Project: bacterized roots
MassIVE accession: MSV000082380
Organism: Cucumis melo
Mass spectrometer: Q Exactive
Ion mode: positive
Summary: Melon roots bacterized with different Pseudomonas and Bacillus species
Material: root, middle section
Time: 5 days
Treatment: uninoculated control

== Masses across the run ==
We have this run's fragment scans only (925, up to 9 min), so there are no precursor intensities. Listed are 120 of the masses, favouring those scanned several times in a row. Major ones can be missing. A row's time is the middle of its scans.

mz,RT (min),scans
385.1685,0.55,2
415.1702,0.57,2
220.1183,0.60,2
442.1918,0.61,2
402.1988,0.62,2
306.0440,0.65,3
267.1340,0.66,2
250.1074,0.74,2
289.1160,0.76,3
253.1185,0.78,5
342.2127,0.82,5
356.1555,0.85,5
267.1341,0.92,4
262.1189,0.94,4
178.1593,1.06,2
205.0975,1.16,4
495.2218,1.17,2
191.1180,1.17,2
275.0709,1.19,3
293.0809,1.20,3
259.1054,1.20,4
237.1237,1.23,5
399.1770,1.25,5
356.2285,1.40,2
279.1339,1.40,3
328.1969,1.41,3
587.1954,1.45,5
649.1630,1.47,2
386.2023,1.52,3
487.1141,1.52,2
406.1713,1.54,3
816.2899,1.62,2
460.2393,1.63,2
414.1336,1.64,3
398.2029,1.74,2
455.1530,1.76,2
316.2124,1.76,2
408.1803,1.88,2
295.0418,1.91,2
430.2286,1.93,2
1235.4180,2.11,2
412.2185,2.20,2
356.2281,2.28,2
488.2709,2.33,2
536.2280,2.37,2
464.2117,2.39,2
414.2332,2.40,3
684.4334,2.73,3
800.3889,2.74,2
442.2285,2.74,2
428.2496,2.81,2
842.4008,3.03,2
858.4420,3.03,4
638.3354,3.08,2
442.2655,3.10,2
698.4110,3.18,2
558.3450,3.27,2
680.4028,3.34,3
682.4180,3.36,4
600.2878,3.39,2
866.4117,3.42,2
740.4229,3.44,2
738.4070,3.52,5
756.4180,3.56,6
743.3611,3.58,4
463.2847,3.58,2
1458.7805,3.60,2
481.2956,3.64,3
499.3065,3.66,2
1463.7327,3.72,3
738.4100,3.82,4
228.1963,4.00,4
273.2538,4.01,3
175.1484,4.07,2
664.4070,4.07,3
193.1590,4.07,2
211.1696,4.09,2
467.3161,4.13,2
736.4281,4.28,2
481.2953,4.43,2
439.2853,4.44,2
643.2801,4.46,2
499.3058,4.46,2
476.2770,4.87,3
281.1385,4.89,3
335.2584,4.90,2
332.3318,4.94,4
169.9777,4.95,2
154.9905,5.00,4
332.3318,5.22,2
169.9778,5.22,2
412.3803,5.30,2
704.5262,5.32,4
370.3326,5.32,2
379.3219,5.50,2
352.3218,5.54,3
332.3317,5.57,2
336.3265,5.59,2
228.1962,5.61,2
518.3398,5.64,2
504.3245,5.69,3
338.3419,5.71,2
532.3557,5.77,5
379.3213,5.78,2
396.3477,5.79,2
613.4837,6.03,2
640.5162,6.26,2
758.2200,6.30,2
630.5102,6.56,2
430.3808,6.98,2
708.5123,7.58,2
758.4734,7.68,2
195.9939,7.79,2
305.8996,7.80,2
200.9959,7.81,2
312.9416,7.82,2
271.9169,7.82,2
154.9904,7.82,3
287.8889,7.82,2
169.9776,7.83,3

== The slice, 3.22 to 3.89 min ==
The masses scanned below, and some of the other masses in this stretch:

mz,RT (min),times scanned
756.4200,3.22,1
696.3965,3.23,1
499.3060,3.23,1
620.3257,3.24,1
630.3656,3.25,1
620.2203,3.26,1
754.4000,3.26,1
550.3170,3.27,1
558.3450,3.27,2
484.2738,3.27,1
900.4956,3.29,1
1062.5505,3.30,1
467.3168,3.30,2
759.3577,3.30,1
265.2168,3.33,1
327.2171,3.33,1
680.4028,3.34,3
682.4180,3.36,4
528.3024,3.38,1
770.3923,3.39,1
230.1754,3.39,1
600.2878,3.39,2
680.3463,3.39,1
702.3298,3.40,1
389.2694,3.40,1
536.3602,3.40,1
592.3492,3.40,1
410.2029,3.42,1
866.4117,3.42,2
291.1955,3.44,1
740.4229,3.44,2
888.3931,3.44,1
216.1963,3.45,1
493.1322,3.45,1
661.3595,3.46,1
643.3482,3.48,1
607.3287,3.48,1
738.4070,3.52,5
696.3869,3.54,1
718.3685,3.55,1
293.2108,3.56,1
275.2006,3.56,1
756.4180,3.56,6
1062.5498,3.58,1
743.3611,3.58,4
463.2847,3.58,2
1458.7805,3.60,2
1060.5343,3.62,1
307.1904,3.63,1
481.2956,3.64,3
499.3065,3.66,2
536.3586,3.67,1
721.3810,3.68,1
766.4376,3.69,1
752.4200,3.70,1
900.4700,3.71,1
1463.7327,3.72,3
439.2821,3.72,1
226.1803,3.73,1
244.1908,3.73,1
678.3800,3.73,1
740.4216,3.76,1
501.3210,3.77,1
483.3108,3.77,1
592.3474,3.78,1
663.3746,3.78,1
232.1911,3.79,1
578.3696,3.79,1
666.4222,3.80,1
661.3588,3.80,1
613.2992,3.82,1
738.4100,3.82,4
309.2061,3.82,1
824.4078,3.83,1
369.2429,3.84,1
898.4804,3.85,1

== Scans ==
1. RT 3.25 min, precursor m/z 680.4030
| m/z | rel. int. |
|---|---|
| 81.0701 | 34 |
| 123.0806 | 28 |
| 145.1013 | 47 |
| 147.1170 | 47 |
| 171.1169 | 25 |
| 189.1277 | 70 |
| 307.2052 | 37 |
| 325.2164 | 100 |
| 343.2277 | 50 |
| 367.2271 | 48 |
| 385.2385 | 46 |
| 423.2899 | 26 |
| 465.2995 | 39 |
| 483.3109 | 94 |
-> Assigned product ions: 483.3109 C30H43O5+, 343.2277 C22H31O3+, 325.2164 C22H29O2+, 189.1277 C13H17O+. Ion C36H58NO11+, likely [M+NH4]+ of C36H54O11; structure open. Estimated probability 0.94. Likely class: Steroids and steroid derivatives.

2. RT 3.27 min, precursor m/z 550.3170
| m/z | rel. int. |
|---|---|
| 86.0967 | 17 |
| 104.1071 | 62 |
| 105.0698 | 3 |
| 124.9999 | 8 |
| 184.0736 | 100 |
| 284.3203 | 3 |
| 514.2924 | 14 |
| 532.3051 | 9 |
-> The ion is C26H49NO9P+. Estimated probability 0.93.

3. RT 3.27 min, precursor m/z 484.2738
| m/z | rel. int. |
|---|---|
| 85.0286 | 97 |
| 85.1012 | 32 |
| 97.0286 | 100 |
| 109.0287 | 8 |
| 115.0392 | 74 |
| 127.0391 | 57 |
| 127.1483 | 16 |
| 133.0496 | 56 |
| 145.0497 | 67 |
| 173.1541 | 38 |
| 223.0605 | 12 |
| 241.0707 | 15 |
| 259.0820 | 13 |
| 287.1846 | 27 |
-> Ion C21H42NO11+, likely [M+NH4]+ of C21H38O11; structure open. Estimated probability 0.99.

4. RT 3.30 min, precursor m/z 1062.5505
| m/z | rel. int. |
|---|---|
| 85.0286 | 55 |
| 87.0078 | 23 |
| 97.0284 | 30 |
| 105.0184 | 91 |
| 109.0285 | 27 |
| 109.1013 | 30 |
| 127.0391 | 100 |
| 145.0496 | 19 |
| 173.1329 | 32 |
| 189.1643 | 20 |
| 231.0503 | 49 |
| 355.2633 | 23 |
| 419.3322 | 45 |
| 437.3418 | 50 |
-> Ion C51H84NO22+, likely [M+NH4]+ of C51H80O22; structure open. Estimated probability 0.98.

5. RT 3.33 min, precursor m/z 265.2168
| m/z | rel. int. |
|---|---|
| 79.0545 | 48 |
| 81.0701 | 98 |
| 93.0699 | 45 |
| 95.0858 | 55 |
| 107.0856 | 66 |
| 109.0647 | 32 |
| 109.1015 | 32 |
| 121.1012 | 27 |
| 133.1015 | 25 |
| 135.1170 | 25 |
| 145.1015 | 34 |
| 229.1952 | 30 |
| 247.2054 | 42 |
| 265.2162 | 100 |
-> The ion is C17H29O2+. Estimated probability 1.00.

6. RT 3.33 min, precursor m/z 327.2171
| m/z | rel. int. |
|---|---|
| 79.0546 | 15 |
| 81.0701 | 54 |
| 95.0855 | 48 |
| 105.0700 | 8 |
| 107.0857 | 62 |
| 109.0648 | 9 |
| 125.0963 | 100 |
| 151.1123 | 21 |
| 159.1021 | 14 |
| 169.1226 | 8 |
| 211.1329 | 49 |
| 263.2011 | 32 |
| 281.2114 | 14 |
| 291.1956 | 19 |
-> The ion is C18H31O5+. Estimated probability 1.00.

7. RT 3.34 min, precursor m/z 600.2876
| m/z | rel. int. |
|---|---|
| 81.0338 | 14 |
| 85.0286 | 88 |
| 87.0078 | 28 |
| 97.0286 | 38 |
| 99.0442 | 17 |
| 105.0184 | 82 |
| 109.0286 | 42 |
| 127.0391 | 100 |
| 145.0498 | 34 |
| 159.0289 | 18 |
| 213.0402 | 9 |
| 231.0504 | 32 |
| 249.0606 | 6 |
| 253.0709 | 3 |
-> Ion C25H46NO15+, likely [M+NH4]+ of C25H42O15; structure open. Estimated probability 0.99.

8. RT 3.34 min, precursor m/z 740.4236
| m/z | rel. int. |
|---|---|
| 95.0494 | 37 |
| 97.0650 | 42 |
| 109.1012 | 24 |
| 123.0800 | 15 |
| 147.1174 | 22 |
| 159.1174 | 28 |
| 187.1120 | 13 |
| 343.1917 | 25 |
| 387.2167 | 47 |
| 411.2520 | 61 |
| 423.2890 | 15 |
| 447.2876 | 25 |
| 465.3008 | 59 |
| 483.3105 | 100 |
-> Ion C38H62NO13+, likely [M+NH4]+ of C38H58O13; structure open. Estimated probability 0.98. Likely class: Steroids and steroid derivatives.
Chance of each structure for C38H58O13 [M+NH4]+: CC(=O)OC(C)(C)C=CC(=O)C(C)(O)C1C(O)CC2(C)C3CC=C4C(CC(OC5OC(CO)C(O)C(O)C5O)C(O)C4(C)C)C3(C)C(=O)CC12C (0.24); something else (0.76)

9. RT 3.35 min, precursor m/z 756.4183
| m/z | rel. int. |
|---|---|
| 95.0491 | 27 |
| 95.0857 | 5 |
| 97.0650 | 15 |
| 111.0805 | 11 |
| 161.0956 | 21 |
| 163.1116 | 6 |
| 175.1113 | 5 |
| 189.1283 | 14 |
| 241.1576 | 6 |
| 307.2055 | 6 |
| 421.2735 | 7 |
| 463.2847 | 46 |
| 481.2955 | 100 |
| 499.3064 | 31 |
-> Fragments: 499.3064 C30H43O6+, 95.0491 C6H7O+. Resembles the [M+NH4]+ spectrum of Cucurbitacin B 2-O-beta-D-glucoside (CC(=O)OC(C)(C)C=CC(=O)C(C)(O)C1C(O)CC2(C)C3CC=C4C(CC(OC5OC(CO)C(O)C(O)C5O)C(=O)C4(C)C)C3(C)C(=O)CC12C, m/z 738.4059); the precursor differs by +H2O. 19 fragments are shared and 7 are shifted. That gives C38H62NO14+. The link is tentative.

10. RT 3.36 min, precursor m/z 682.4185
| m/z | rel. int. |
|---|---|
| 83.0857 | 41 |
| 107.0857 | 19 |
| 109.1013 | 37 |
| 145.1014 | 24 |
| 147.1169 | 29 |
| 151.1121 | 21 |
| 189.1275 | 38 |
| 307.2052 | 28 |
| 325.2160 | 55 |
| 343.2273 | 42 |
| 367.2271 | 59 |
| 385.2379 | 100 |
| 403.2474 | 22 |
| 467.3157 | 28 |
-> Fragment formulas: 385.2379 C24H33O4+, 367.2271 C24H31O3+, 343.2273 C22H31O3+, 325.2160 C22H29O2+. Ion C36H60NO11+, likely [M+NH4]+ of C36H56O11; structure open. Estimated probability 0.99.

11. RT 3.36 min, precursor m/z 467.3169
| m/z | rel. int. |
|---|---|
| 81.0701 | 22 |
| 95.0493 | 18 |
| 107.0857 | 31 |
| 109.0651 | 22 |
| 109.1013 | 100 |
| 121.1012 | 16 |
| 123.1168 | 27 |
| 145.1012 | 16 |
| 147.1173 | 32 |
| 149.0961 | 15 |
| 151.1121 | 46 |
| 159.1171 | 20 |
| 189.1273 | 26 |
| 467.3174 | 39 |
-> Assigned ions: 151.1121 C10H15O+, 109.1013 C8H13+. The ion is C30H43O4+. Estimated probability 0.97.

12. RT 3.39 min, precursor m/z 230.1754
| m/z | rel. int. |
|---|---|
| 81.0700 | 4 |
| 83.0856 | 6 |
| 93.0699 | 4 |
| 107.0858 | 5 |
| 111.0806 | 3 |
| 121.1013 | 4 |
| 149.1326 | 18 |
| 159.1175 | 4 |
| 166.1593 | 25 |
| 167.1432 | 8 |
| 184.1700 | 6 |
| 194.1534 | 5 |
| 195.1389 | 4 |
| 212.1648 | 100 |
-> Ion C12H24NO3+, likely [M+H]+ of C12H23NO3; structure open. Estimated probability 0.98. Likely class: Fatty Acyls.
Chance of each structure for C12H23NO3 [M+H]+: 12-amino-12-oxododecanoic acid, NC(=O)CCCCCCCCCCC(=O)O (in silico) (0.21); something else (0.79)

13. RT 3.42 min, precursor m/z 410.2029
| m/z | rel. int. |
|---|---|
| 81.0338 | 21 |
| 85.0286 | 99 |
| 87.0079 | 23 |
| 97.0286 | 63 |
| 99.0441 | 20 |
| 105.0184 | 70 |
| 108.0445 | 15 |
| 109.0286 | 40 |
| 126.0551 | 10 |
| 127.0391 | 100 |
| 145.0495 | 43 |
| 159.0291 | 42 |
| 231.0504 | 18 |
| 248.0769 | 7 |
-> Ion C17H32NO10+, likely [M+NH4]+ of C17H28O10; structure open. Estimated probability 0.91.
Chance of each structure for C17H28O10 [M+NH4]+: CCCCCCCC(=O)OC1OC(COC(=O)CC(=O)O)C(O)C(O)C1O (in silico) (0.19); something else (0.81)

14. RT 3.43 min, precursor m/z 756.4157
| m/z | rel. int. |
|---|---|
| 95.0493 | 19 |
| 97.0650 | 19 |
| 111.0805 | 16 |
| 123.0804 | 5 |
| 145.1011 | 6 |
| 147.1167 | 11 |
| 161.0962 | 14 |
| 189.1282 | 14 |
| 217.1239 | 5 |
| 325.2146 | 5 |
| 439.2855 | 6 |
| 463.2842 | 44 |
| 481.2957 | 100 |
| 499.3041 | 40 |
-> Peaks explained: 499.3041 C30H43O6+, 95.0493 C6H7O+. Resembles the [M+NH4]+ spectrum of Cucurbitacin B 2-O-beta-D-glucoside (CC(=O)OC(C)(C)C=CC(=O)C(C)(O)C1C(O)CC2(C)C3CC=C4C(CC(OC5OC(CO)C(O)C(O)C5O)C(=O)C4(C)C)C3(C)C(=O)CC12C, m/z 738.4059); the precursor differs by +H2O. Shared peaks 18, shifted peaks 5. Ion formula C38H62NO14+. The scaffold is a hypothesis.

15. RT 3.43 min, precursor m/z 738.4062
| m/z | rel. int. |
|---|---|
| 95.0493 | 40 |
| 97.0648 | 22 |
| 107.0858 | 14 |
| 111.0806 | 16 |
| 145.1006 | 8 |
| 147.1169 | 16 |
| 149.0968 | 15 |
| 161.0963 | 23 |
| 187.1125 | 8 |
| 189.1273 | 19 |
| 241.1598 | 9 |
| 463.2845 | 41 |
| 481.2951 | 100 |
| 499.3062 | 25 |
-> Level 3: C38H56O13 | [M+NH4]+ | Cucurbitacin B 2-O-beta-D-glucoside or isomer | CC(O)(C(=O)C=CC(C)(C)OC(C)=O)C1C(O)CC2(C)C3CC=C4C(CC(OC5OC(CO)C(O)C(O)C5O)C(=O)C4(C)C)C3(C)C(=O)CC12C

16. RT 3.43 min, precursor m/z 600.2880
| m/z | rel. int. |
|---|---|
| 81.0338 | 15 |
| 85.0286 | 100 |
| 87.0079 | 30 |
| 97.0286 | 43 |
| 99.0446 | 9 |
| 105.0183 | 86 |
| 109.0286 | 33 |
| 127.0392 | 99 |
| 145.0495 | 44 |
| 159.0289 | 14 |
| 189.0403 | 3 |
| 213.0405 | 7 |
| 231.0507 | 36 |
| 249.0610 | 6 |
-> Peaks explained: 127.0392 C6H7O3+, 105.0183 C3H5O4+, 85.0286 C4H5O2+. Ion C25H46NO15+, likely [M+NH4]+ of C25H42O15; structure open. Estimated probability 0.99.

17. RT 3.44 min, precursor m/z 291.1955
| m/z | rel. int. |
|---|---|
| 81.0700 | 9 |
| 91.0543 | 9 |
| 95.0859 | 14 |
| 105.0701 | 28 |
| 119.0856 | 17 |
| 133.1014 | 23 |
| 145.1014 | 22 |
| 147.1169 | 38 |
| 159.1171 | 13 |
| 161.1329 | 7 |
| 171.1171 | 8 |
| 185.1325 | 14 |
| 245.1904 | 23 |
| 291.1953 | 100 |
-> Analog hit: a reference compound | C=C1CCC2C(C)(C(=O)O)CCCC2(C)C1CCC(=CCO)CO | [M+H-H2O]+ | delta -28.0313 | -C2H4. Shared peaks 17, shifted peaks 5. That gives C18H27O3+. The scaffold is a hypothesis.

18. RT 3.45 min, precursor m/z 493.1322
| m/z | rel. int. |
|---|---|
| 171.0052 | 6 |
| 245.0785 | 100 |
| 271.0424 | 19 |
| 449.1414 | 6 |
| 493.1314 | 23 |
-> Peaks explained: 271.0424 C9H12NaO8+, 245.0785 C12H14NaO4+. Ion C21H26NaO12+, likely [M+Na]+ of C21H26O12; structure open. Estimated probability 0.99.
Chance of each structure for C21H26O12 [M+Na]+: CCCCOC(=O)c1ccccc1C(=O)OC1OC(COC(=O)CC(=O)O)C(O)C(O)C1O (in silico) (0.14); something else (0.86)

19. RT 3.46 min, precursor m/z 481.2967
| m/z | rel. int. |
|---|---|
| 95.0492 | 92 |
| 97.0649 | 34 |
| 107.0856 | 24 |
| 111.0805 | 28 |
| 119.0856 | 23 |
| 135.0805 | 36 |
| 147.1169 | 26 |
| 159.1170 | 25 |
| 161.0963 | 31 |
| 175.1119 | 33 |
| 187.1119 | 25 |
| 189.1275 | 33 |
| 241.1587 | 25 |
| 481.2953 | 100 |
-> The ion is C30H41O5+. Estimated probability 1.00.

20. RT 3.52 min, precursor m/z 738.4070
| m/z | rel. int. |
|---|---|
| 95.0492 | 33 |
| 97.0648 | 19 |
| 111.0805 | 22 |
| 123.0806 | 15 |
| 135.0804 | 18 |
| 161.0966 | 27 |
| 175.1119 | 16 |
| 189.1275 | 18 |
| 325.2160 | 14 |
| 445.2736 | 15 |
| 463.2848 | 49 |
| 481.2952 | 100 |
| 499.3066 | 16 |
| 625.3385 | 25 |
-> Peaks explained: 481.2952 C30H41O5+, 189.1275 C13H17O+, 161.0966 C11H13O+, 111.0805 C7H11O+, 97.0648 C6H9O+, 95.0492 C6H7O+. C38H56O13, [M+NH4]+: Cucurbitacin B 2-O-beta-D-glucoside or an isomer (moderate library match). CC(=O)OC(C)(C)C=CC(=O)C(C)(O)C1C(O)CC2(C)C3CC=C4C(CC(OC5OC(CO)C(O)C(O)C5O)C(=O)C4(C)C)C3(C)C(=O)CC12C

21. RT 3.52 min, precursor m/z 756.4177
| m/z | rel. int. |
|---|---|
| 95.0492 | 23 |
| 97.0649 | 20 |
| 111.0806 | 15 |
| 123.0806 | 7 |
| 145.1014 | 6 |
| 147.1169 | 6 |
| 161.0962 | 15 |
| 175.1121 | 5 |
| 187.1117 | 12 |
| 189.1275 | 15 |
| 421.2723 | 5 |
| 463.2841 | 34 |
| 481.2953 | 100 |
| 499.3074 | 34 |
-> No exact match. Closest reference: Cucurbitacin B 2-O-beta-D-glucoside, CC(=O)OC(C)(C)C=CC(=O)C(C)(O)C1C(O)CC2(C)C3CC=C4C(CC(OC5OC(CO)C(O)C(O)C5O)C(=O)C4(C)C)C3(C)C(=O)CC12C ([M+NH4]+ 738.4059), shifted by +18.0106 (+H2O). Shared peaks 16, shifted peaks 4. That gives C38H62NO14+. The link is tentative.

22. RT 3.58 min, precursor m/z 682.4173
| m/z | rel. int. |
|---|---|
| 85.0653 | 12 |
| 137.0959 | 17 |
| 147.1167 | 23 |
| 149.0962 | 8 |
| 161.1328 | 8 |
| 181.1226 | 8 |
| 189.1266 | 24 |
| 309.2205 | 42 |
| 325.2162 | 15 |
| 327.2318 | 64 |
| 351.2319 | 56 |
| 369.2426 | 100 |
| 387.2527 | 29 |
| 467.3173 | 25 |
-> Fragment formulas: 369.2426 C24H33O3+, 351.2319 C24H31O2+, 327.2318 C22H31O2+, 309.2205 C22H29O+. Ion C36H60NO11+, likely [M+NH4]+ of C36H56O11; structure open. Estimated probability 0.95. Likely class: Steroids and steroid derivatives.

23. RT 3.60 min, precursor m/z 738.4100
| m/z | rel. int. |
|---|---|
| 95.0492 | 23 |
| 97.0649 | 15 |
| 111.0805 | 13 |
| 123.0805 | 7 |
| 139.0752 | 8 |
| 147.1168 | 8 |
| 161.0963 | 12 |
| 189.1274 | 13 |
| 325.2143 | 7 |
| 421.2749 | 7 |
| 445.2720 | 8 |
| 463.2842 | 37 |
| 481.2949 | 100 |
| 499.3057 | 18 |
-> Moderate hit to Cucurbitacin B 2-O-beta-D-glucoside, CC(=O)OC(C)(C)C=CC(=O)C(C)(O)C1C(O)CC2(C)C3CC=C4C(CC(OC5OC(CO)C(O)C(O)C5O)C(=O)C4(C)C)C3(C)C(=O)CC12C; C38H56O13 as [M+NH4]+. The formula is firmer than the structure. Belongs to Lipids and lipid-like molecules / Steroids and steroid derivatives.

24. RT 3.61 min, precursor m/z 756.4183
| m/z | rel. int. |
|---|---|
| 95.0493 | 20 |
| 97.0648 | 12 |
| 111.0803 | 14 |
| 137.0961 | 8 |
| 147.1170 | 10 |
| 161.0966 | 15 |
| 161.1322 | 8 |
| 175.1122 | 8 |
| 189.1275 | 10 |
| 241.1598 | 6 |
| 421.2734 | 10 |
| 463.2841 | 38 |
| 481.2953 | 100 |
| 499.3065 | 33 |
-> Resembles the [M+NH4]+ spectrum of Cucurbitacin B 2-O-beta-D-glucoside (CC(=O)OC(C)(C)C=CC(=O)C(C)(O)C1C(O)CC2(C)C3CC=C4C(CC(OC5OC(CO)C(O)C(O)C5O)C(=O)C4(C)C)C3(C)C(=O)CC12C, m/z 738.4059); the precursor differs by +H2O. 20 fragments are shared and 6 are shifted. That gives C38H62NO14+. Treat the relationship as a lead only.

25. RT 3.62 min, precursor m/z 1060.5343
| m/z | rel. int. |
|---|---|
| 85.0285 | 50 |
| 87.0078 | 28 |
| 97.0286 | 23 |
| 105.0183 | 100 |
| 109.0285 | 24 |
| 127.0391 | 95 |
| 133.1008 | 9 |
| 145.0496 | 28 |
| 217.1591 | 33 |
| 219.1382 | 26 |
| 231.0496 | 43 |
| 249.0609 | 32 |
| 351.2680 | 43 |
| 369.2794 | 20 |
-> Peaks explained: 351.2680 C25H35O+, 127.0391 C6H7O3+, 105.0183 C3H5O4+, 85.0285 C4H5O2+. Ion C51H82NO22+, likely [M+NH4]+ of C51H78O22; structure open. Estimated probability 0.92.

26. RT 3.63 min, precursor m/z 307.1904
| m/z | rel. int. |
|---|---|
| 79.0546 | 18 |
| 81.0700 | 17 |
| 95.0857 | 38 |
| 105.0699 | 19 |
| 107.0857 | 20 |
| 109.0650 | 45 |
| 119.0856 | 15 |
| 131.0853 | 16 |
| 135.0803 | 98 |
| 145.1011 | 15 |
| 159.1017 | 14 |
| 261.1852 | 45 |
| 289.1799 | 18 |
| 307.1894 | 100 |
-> The ion is C18H27O4+. Estimated probability 0.99.

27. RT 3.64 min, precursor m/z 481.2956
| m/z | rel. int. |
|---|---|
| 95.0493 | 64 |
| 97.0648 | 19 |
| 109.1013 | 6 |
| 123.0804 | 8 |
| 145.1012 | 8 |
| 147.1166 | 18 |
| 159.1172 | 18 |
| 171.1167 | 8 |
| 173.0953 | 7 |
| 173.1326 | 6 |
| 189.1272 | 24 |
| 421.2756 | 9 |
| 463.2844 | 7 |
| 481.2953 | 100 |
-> The ion is C30H41O5+. Estimated probability 1.00. Likely class: Steroids and steroid derivatives.

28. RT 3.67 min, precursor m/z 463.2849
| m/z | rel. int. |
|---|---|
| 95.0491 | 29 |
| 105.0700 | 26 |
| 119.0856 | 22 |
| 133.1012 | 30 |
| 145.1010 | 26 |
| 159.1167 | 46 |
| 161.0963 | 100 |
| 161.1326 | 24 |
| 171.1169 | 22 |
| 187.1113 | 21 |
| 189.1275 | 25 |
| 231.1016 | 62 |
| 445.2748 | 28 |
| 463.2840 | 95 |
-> Fragment formulas: 231.1016 C14H15O3+, 161.0963 C11H13O+, 159.1167 C12H15+. The ion is C30H39O4+. Estimated probability 0.90.

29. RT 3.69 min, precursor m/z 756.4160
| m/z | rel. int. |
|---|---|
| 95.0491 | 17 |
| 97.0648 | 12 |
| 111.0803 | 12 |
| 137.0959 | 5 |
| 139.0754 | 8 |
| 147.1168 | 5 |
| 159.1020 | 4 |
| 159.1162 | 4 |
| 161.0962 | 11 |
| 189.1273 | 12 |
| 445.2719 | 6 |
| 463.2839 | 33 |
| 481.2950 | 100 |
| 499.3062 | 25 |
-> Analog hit: Cucurbitacin B 2-O-beta-D-glucoside | CC(=O)OC(C)(C)C=CC(=O)C(C)(O)C1C(O)CC2(C)C3CC=C4C(CC(OC5OC(CO)C(O)C(O)C5O)C(=O)C4(C)C)C3(C)C(=O)CC12C | [M+NH4]+ | delta +18.0106 | +H2O. (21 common, 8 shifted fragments) That gives C38H62NO14+. The scaffold is a hypothesis.

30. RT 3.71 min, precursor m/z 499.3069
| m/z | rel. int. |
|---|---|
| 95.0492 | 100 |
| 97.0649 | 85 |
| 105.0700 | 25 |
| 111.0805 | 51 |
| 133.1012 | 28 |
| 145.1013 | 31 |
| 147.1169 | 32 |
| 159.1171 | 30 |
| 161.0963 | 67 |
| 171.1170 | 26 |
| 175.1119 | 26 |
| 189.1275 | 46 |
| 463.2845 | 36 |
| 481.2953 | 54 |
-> Peaks explained: 481.2953 C30H41O5+, 189.1275 C13H17O+, 161.0963 C11H13O+, 111.0805 C7H11O+, 97.0649 C6H9O+, 95.0492 C6H7O+. The ion is C30H43O6+. Estimated probability 1.00. Likely class: Steroids and steroid derivatives.

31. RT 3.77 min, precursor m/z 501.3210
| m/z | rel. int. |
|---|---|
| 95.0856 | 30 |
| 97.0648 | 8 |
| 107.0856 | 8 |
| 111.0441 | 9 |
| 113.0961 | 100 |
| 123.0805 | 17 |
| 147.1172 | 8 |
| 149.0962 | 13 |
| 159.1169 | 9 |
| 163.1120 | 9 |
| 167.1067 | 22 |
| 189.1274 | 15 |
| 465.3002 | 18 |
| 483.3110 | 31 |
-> Assigned product ions: 483.3110 C30H43O5+, 465.3002 C30H41O4+, 167.1067 C10H15O2+, 123.0805 C8H11O+, 113.0961 C7H13O+, 95.0856 C7H11+. The ion is C30H45O6+. Estimated probability 1.00. Likely class: Steroids and steroid derivatives.

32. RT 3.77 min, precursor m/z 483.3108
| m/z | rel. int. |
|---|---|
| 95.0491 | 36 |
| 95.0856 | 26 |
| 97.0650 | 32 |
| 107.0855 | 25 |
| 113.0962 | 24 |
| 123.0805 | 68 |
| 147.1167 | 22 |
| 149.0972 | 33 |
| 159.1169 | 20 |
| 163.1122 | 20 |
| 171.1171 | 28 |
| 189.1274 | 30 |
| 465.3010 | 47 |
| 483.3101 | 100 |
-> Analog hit: Cucurbitacin D | CC(C)(O)C=CC(=O)C(C)(O)C1C(O)CC2(C)C3CC=C4C(CC(O)C(=O)C4(C)C)C3(C)C(=O)CC12C | [M+H-2H2O]+ | delta +2.0157 | +H2. 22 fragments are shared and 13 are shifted. Ion formula C30H43O5+. The formula is firmer than the structure.

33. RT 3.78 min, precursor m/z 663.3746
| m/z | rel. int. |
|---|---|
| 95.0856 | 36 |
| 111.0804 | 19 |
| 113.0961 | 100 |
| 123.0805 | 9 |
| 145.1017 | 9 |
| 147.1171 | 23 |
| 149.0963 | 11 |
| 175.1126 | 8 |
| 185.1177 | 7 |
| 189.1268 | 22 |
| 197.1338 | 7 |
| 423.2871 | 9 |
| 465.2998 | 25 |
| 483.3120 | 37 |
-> The ion is C36H55O11+. Estimated probability 1.00. Likely class: Steroids and steroid derivatives.

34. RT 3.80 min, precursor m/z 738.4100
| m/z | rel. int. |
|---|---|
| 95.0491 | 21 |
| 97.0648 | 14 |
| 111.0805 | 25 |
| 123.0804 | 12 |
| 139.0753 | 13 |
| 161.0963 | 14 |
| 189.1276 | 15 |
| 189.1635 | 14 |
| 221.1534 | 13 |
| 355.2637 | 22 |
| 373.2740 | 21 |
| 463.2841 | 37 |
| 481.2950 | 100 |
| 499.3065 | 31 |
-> Assigned product ions: 499.3065 C30H43O6+, 481.2950 C30H41O5+, 111.0805 C7H11O+. [M+NH4]+ of C38H56O13. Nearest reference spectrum Cucurbitacin B 2-O-beta-D-glucoside, CC(=O)OC(C)(C)C=CC(=O)C(C)(O)C1C(O)CC2(C)C3CC=C4C(CC(OC5OC(CO)C(O)C(O)C5O)C(=O)C4(C)C)C3(C)C(=O)CC12C; the fit is partial, so an isomer is as likely.

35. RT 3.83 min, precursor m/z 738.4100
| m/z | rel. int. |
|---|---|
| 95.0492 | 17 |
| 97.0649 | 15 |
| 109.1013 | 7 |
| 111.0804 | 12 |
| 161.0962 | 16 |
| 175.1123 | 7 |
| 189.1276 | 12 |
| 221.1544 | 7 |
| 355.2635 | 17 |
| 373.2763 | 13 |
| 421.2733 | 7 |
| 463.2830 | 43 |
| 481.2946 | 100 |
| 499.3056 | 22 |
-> Formula C38H56O13, ion [M+NH4]+. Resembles Cucurbitacin B 2-O-beta-D-glucoside (CC(=O)OC(C)(C)C=CC(=O)C(C)(O)C1C(O)CC2(C)C3CC=C4C(CC(OC5OC(CO)C(O)C(O)C5O)C(=O)C4(C)C)C3(C)C(=O)CC12C) but not peak for peak; possibly an isomer.

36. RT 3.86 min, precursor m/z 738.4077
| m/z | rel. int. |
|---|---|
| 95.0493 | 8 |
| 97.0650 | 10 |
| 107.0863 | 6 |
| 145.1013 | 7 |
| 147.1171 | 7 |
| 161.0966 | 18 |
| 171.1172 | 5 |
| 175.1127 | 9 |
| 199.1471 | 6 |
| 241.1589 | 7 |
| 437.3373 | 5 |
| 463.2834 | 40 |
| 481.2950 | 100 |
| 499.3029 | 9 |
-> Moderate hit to Cucurbitacin B 2-O-beta-D-glucoside, CC(=O)OC(C)(C)C=CC(=O)C(C)(O)C1C(O)CC2(C)C3CC=C4C(CC(OC5OC(CO)C(O)C(O)C5O)C(=O)C4(C)C)C3(C)C(=O)CC12C; C38H56O13 as [M+NH4]+. The formula is firmer than the structure.

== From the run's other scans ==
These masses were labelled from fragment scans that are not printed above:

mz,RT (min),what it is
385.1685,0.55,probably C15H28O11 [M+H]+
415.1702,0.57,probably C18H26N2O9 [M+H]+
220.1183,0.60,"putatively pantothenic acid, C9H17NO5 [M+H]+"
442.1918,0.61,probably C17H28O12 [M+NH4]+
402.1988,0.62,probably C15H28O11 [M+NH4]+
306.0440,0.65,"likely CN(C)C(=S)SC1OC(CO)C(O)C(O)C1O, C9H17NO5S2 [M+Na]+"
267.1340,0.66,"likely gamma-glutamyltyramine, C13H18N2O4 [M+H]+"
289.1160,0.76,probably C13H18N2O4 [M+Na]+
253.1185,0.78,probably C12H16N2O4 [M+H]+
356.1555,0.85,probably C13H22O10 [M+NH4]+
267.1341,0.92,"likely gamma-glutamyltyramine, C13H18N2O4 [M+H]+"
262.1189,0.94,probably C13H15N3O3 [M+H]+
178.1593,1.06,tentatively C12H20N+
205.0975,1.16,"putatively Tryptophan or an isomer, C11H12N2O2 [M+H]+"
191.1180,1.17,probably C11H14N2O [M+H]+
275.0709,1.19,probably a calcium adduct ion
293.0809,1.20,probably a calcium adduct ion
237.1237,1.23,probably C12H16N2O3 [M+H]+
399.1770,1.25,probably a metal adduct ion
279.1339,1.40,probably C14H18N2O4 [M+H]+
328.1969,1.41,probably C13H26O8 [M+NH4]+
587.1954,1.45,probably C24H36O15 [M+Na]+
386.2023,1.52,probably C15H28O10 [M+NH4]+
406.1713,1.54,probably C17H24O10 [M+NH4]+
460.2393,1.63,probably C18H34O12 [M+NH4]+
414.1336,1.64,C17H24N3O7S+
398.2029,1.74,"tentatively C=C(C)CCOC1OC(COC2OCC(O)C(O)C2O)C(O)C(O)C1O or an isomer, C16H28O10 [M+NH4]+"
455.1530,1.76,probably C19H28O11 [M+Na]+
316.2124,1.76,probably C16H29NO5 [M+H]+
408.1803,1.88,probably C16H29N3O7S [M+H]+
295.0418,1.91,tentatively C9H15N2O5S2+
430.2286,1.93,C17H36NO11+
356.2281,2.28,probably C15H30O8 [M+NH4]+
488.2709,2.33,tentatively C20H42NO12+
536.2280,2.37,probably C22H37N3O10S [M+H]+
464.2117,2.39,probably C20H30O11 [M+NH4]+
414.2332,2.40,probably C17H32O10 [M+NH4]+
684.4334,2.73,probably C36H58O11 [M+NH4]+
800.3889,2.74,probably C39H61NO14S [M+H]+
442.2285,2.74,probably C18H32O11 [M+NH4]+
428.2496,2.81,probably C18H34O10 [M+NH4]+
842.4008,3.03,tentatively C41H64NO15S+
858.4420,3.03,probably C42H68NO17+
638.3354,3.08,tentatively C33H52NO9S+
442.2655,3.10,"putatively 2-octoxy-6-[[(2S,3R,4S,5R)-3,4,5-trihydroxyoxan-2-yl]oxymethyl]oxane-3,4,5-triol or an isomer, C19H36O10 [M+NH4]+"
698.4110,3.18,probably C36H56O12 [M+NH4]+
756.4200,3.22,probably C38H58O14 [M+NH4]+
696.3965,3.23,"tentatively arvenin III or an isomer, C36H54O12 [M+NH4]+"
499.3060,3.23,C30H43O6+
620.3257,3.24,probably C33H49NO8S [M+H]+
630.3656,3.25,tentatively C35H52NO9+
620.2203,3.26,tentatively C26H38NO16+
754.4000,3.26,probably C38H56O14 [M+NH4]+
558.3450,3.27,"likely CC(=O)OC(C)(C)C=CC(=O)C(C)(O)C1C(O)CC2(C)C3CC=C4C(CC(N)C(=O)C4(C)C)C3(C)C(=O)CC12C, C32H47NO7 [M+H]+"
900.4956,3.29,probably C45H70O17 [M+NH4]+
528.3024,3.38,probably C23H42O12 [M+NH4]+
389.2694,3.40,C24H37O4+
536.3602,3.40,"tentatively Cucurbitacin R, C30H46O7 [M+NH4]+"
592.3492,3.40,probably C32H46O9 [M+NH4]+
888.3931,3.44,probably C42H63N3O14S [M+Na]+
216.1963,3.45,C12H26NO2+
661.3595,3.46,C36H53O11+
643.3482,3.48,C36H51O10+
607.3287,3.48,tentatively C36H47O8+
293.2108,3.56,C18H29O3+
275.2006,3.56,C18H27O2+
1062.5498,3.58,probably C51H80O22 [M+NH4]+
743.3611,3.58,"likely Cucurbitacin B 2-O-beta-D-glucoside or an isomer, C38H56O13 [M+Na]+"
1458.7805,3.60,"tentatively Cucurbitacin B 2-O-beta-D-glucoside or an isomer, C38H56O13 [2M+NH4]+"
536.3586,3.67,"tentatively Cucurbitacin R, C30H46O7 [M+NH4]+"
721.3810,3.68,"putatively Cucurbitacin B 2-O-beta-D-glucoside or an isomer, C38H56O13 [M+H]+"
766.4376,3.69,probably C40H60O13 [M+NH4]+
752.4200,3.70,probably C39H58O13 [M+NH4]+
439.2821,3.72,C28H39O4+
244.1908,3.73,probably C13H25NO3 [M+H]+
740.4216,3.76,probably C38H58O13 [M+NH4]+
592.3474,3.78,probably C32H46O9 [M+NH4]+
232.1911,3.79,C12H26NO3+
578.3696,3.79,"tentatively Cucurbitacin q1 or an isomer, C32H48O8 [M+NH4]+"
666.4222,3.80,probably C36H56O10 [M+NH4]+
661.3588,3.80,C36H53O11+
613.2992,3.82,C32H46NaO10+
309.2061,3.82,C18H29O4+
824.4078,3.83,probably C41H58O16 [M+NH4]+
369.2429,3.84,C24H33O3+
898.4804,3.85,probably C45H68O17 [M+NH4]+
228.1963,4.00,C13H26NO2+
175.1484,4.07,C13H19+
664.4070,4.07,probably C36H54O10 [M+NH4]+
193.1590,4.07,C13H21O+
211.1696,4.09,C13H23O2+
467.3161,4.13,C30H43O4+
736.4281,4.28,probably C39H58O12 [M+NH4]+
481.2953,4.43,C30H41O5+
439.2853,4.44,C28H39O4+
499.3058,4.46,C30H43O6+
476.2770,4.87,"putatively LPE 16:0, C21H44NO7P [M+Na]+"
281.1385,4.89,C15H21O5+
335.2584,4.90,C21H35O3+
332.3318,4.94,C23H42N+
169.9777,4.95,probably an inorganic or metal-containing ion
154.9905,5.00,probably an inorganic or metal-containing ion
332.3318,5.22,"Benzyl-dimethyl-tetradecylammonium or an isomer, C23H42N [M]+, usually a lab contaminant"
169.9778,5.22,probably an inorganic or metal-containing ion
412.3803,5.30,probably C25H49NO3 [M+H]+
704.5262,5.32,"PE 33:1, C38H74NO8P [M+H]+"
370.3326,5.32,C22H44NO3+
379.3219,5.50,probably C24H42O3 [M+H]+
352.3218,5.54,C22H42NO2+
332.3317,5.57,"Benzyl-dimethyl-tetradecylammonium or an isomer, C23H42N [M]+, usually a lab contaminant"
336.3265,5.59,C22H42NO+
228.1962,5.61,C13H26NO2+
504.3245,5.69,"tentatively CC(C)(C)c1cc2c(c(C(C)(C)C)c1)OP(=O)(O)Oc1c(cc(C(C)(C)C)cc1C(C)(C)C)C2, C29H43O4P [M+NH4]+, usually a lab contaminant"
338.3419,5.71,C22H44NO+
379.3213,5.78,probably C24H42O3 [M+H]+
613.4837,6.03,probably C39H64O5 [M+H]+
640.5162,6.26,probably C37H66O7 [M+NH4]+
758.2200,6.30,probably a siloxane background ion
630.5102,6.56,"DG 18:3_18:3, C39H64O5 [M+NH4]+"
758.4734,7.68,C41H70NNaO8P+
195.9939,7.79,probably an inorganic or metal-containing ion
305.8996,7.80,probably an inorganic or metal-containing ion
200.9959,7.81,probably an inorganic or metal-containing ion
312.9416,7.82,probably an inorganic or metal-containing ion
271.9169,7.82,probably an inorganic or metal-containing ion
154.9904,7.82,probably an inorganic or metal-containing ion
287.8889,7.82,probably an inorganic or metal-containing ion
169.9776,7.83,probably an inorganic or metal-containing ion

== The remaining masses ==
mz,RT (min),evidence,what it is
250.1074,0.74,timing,probably [M+H-NH3]+ of the molecule that gives 267.1340 (likely gamma-glutamyltyramine)
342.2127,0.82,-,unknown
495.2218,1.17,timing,probably [2M+Na]+ of the molecule that gives 237.1237 (C12H16N2O3)
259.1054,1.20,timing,probably [M+Na]+ of the molecule that gives 237.1237 (C12H16N2O3)
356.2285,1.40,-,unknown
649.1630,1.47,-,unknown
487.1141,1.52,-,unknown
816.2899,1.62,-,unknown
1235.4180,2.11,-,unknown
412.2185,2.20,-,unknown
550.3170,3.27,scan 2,C26H49NO9P+
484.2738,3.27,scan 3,probably C21H38O11 [M+NH4]+
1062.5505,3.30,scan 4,probably C51H80O22 [M+NH4]+
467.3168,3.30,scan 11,C30H43O4+
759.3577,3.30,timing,probably [M+Na]+ of the molecule that gives 754.4000 (C38H56O14)
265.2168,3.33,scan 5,C17H29O2+
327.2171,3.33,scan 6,C18H31O5+
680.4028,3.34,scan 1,probably C36H54O11 [M+NH4]+
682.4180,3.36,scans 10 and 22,probably C36H56O11 [M+NH4]+
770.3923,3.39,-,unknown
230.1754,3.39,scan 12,probably C12H23NO3 [M+H]+
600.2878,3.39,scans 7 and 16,probably C25H42O15 [M+NH4]+
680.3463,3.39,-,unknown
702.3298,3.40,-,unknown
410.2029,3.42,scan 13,probably C17H28O10 [M+NH4]+
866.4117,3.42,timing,probably [M+H]+ of the molecule that gives 888.3931 (C42H63N3O14S)
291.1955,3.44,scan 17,C18H27O3+
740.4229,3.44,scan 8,probably C38H58O13 [M+NH4]+
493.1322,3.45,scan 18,probably C21H26O12 [M+Na]+
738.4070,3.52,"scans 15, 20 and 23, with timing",probably [M+NH4]+ of the molecule that gives 743.3611 (likely Cucurbitacin B 2-O-beta-D-glucoside or an isomer)
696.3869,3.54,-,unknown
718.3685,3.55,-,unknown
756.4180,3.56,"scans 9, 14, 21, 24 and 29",C38H62NO14+
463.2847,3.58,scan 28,C30H39O4+
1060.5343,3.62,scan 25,probably C51H78O22 [M+NH4]+
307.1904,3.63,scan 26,C18H27O4+
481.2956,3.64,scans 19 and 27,C30H41O5+
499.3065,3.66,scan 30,C30H43O6+
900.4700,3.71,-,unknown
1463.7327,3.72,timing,probably [2M+Na]+ of the molecule that gives 721.3810 (putatively Cucurbitacin B 2-O-beta-D-glucoside or an isomer)
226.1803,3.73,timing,probably [M+H-H2O]+ of the molecule that gives 244.1908 (C13H25NO3)
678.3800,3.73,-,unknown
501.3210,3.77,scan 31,C30H45O6+
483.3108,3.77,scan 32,C30H43O5+
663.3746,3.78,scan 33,C36H55O11+
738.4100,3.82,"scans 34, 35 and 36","tentatively Cucurbitacin B 2-O-beta-D-glucoside or an isomer, C38H56O13 [M+NH4]+"
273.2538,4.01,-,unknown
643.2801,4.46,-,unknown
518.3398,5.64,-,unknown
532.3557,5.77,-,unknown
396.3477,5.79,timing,probably [M+NH4]+ of the molecule that gives 379.3213 (C24H42O3)
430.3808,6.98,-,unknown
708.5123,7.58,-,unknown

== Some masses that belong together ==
- At 0.66 min, 2 masses probably come from one molecule, likely gamma-glutamyltyramine (C13H18N2O4): 267.1340 [M+H]+ and 250.1074 [M+H-NH3]+.
- At 1.23 min, 3 masses probably come from one molecule, C12H16N2O3: 237.1237 [M+H]+, 259.1054 [M+Na]+ and 495.2218 [2M+Na]+.
- At 3.26 min, 2 masses probably come from one molecule, C38H56O14: 754.4000 [M+NH4]+ and 759.3577 [M+Na]+.
- At 3.44 min, 2 masses probably come from one molecule, C42H63N3O14S: 888.3931 [M+Na]+ and 866.4117 [M+H]+.
- At 3.58 min, 2 masses probably come from one molecule, likely Cucurbitacin B 2-O-beta-D-glucoside or an isomer (C38H56O13): 743.3611 [M+Na]+ and 738.4070 [M+NH4]+.
- At 3.68 min, 2 masses probably come from one molecule, putatively Cucurbitacin B 2-O-beta-D-glucoside or an isomer (C38H56O13): 721.3810 [M+H]+ and 1463.7327 [2M+Na]+.
- At 3.73 min, 2 masses probably come from one molecule, C13H25NO3: 244.1908 [M+H]+ and 226.1803 [M+H-H2O]+.
- At 5.78 min, 2 masses probably come from one molecule, C24H42O3: 379.3213 [M+H]+ and 396.3477 [M+NH4]+.